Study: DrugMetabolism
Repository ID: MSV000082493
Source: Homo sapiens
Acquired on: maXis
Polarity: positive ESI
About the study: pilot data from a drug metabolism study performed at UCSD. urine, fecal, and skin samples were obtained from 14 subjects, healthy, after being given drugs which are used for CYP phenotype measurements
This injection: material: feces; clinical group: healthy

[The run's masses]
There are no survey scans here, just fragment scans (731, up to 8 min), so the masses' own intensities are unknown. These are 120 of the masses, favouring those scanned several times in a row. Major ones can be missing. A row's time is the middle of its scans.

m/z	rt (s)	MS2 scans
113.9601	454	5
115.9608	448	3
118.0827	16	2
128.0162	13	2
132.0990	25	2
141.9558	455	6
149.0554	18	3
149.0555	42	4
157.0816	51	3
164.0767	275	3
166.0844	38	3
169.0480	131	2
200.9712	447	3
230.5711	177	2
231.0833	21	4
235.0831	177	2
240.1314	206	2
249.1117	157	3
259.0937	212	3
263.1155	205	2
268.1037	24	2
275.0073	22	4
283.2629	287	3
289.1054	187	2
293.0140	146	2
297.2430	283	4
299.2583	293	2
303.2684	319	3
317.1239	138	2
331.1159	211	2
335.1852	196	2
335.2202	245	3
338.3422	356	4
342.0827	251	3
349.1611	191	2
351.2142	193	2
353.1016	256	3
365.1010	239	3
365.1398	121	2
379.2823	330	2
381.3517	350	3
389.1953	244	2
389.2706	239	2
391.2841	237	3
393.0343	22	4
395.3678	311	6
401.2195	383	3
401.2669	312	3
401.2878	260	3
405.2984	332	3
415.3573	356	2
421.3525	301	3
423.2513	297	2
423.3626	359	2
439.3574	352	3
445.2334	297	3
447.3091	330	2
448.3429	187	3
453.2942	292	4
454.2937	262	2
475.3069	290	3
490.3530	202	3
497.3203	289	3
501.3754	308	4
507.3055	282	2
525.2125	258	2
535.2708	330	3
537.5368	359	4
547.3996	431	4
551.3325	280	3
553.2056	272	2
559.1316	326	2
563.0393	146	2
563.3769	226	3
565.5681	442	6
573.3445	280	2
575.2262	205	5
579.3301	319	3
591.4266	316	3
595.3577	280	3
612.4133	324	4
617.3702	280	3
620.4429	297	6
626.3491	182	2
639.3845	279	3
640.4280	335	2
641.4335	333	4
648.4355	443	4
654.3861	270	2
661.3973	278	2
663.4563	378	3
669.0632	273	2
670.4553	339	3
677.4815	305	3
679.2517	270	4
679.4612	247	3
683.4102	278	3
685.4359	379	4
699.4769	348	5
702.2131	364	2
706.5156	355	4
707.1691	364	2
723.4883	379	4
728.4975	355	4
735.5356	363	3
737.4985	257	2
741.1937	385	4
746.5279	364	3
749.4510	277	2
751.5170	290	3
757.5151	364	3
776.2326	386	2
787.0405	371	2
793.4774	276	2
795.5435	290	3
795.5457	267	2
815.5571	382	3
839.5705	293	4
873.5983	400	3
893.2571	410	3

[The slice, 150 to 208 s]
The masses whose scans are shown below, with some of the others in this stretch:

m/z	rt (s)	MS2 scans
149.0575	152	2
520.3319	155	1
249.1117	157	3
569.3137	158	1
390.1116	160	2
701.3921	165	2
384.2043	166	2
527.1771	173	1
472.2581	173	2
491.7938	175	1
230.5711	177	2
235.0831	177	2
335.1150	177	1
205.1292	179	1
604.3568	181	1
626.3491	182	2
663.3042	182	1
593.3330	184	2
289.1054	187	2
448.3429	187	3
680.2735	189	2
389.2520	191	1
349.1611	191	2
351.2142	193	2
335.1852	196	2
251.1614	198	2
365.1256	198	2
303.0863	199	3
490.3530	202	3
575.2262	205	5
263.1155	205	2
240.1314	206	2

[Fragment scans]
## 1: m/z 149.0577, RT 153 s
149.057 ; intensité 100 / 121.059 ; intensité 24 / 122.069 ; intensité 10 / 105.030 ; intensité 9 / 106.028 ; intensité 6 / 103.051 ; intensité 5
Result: Ion formula probably C7H10NaO2+. This scan alone may not settle the call.

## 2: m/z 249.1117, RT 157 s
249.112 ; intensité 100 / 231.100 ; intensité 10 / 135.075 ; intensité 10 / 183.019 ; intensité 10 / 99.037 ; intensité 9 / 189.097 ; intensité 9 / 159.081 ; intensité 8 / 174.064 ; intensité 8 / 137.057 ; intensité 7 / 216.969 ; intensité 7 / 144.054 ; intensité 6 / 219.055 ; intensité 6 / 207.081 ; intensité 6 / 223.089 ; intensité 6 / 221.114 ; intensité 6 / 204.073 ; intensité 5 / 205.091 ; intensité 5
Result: Composition C14H17O4+; not identified further. This scan alone may not settle the call.

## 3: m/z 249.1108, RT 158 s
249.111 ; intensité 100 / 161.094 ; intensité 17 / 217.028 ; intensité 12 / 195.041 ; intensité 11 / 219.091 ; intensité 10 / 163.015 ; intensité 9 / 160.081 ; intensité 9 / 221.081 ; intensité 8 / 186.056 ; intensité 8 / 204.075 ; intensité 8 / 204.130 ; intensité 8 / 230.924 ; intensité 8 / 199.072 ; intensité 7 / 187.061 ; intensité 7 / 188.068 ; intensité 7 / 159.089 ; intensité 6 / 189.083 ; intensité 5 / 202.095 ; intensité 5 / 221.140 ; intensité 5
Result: Composition C14H17O4+; not identified further. This scan alone may not settle the call.

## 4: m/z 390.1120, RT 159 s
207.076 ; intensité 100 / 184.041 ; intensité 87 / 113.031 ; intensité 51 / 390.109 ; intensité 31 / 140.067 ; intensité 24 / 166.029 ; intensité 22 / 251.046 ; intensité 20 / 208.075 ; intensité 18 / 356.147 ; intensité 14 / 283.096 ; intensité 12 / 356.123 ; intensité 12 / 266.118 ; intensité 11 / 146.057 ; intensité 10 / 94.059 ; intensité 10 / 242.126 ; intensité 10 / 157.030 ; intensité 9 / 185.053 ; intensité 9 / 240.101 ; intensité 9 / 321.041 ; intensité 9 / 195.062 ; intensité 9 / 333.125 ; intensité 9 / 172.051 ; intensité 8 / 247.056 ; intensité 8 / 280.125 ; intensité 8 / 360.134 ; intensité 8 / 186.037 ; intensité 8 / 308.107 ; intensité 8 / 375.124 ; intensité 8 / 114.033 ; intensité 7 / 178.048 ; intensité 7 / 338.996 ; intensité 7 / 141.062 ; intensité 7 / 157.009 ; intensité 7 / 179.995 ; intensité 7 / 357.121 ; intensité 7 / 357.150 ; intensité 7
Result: Fragments: 356.123 C18H18N3O5+, 207.076 C10H11N2O3+, 184.041 C8H10NO2S+. [M+H]+ of C18H19N3O5S; probably cefprozil, CC=CC1=C(C(=O)O)N2C(=O)C(NC(=O)C(N)c3ccc(O)cc3)C2SC1 or a near isomer.

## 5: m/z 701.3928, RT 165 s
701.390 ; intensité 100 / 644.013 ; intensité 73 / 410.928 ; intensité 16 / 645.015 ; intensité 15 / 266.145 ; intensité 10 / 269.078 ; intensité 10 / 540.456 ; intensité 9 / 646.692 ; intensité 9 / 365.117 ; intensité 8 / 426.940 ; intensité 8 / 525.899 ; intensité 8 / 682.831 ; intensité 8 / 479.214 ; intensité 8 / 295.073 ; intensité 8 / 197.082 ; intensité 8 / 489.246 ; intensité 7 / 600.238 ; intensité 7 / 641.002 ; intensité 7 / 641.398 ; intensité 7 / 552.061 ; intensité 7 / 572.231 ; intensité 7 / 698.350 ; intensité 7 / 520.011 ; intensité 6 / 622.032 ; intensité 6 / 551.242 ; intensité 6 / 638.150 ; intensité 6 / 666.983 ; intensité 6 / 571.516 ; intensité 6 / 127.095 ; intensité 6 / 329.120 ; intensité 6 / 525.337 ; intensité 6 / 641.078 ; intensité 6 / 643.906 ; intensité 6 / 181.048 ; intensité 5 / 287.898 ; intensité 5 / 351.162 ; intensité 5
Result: Ion formula probably C30H62NaO16+. Another ion of the same compound would help confirm this.

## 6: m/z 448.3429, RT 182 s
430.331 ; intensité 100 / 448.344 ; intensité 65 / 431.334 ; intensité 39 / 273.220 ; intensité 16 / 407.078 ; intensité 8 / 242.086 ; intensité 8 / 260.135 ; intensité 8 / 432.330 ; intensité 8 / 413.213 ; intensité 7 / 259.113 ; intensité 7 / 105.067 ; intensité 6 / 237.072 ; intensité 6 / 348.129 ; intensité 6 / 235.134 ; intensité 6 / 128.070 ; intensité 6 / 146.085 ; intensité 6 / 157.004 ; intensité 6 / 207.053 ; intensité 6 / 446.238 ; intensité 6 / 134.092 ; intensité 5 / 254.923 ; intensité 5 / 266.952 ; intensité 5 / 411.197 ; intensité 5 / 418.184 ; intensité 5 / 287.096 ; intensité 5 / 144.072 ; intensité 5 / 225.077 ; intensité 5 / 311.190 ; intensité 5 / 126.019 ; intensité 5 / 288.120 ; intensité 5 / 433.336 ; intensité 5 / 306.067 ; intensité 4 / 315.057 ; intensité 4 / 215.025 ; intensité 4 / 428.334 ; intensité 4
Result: Ion formula probably C27H46NO4+.

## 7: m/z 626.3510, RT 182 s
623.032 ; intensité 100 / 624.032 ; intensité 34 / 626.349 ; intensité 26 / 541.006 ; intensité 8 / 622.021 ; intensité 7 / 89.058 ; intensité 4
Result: Ion formula probably C32H52NO11+. This scan alone may not settle the call. Much of the strong signal is not assigned to this ion.

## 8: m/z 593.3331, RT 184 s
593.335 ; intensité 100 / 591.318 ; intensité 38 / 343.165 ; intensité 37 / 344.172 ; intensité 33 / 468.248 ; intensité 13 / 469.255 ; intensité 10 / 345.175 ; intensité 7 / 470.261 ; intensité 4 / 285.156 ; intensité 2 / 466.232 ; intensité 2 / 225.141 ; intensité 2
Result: C33H45N4O6+; most likely C33H44N4O6 as [M+H]+. No structure assigned. Likely class: Tetrapyrroles and derivatives.
Candidates for C33H44N4O6 [M+H]+, with the chance of each:
CCC1=C(C)C(=O)NC1CC1=NC(=Cc2[nH]c(CC3NC(=O)C(CC)C3C)c(C)c2CCC(=O)O)C(CCC(=O)O)=C1C (in silico): 12%
CCC=C(C)C(Cc1[nH]c(C=C2N=C(CC3NC(=O)C(C)=C3CC)C(C)=C2CCC(=O)O)c(CCC(=O)O)c1C)NC=O: 4%
not listed: 84%

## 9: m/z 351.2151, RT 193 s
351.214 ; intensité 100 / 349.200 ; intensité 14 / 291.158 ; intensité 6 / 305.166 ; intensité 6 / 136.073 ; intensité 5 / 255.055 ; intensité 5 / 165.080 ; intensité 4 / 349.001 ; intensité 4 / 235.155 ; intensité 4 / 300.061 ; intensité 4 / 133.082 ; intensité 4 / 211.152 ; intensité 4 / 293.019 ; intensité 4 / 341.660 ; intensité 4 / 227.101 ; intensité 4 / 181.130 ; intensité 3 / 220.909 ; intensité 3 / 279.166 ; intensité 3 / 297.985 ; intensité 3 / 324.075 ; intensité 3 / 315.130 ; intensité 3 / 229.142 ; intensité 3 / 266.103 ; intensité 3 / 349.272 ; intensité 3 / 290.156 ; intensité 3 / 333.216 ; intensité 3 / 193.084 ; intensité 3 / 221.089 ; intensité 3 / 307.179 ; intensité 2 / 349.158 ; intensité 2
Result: Ion formula probably C18H32NaO5+. This scan alone may not settle the call.

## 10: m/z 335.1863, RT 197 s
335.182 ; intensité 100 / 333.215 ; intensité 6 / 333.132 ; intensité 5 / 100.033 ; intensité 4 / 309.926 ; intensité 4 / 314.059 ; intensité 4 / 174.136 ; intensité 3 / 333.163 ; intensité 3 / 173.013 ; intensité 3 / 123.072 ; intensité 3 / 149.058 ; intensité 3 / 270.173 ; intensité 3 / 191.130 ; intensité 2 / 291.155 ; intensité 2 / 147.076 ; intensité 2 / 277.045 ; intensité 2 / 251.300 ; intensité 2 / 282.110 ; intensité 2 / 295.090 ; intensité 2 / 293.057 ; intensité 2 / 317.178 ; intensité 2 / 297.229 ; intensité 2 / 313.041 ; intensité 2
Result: Ion formula probably C17H28NaO5+. Another ion of the same compound would help confirm this.

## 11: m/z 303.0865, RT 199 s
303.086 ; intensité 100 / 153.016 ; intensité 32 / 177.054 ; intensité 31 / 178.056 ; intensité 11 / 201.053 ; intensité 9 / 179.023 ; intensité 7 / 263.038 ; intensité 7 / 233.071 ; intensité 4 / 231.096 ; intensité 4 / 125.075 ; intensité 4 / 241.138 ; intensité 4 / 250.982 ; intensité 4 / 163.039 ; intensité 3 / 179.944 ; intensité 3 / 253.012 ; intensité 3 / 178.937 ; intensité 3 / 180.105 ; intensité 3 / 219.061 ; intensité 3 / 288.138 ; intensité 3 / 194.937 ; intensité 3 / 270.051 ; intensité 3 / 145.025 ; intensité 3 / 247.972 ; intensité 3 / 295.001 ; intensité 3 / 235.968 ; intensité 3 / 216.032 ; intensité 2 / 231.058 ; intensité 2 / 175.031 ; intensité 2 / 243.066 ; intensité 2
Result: Assigned product ions: 243.066 C14H11O4+, 201.053 C12H9O3+, 177.054 C10H9O3+, 163.039 C9H7O3+. C16H15O6+; most likely C16H14O6 as [M+H]+. No structure assigned.

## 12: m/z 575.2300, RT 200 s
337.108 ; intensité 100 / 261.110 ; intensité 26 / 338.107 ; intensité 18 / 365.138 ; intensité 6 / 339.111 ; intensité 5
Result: Ion formula probably C31H36NaO9+.

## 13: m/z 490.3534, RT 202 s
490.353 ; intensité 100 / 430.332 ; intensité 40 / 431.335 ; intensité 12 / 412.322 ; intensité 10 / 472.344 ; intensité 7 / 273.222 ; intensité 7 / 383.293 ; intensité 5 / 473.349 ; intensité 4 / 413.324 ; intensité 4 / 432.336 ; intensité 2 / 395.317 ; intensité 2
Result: Fragment formulas: 430.332 C27H44NO3+, 412.322 C27H42NO2+. C29H48NO5+; most likely C29H47NO5 as [M+H]+. No structure assigned.
Candidates for C29H47NO5 [M+H]+, with the chance of each:
CC(=O)OC1CC(CO)CNC12OC1CC3C4CCC5CC(O)CCC5(C)C4CCC3(C)C1C2C (in silico): 17%
not listed: 83%

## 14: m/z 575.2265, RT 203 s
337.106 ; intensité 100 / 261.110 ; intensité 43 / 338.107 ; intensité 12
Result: Ion formula probably C31H36NaO9+.

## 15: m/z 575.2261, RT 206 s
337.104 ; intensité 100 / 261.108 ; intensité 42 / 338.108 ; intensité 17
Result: Ion formula probably C31H36NaO9+.

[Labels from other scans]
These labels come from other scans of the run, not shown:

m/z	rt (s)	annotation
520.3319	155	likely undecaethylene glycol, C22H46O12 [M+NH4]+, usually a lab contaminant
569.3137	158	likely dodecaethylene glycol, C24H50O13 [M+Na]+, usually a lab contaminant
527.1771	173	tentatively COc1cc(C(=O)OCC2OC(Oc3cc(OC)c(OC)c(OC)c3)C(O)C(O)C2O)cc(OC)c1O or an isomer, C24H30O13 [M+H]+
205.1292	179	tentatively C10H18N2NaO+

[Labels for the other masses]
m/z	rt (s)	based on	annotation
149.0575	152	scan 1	tentatively C7H10NaO2+
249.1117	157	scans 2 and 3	probably C14H17O4+
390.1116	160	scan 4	likely cefprozil or an isomer, C18H19N3O5S [M+H]+
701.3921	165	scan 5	tentatively C30H62NaO16+
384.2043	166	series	likely a PEG-type polymer or detergent, one of a series 44.026 Da apart in neutral mass
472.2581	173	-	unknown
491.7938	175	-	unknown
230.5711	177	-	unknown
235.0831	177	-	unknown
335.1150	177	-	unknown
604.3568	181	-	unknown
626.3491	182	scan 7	tentatively C32H52NO11+ (the spectrum may be mixed)
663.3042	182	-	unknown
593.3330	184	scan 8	probably C33H44N4O6 [M+H]+
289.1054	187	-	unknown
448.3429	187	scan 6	tentatively C27H46NO4+
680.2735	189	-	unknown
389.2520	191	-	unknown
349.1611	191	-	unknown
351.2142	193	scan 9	tentatively C18H32NaO5+
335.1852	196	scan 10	tentatively C17H28NaO5+
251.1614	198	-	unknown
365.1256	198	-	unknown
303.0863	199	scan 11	probably C16H14O6 [M+H]+
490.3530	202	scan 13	probably C29H47NO5 [M+H]+
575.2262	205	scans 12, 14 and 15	tentatively C31H36NaO9+
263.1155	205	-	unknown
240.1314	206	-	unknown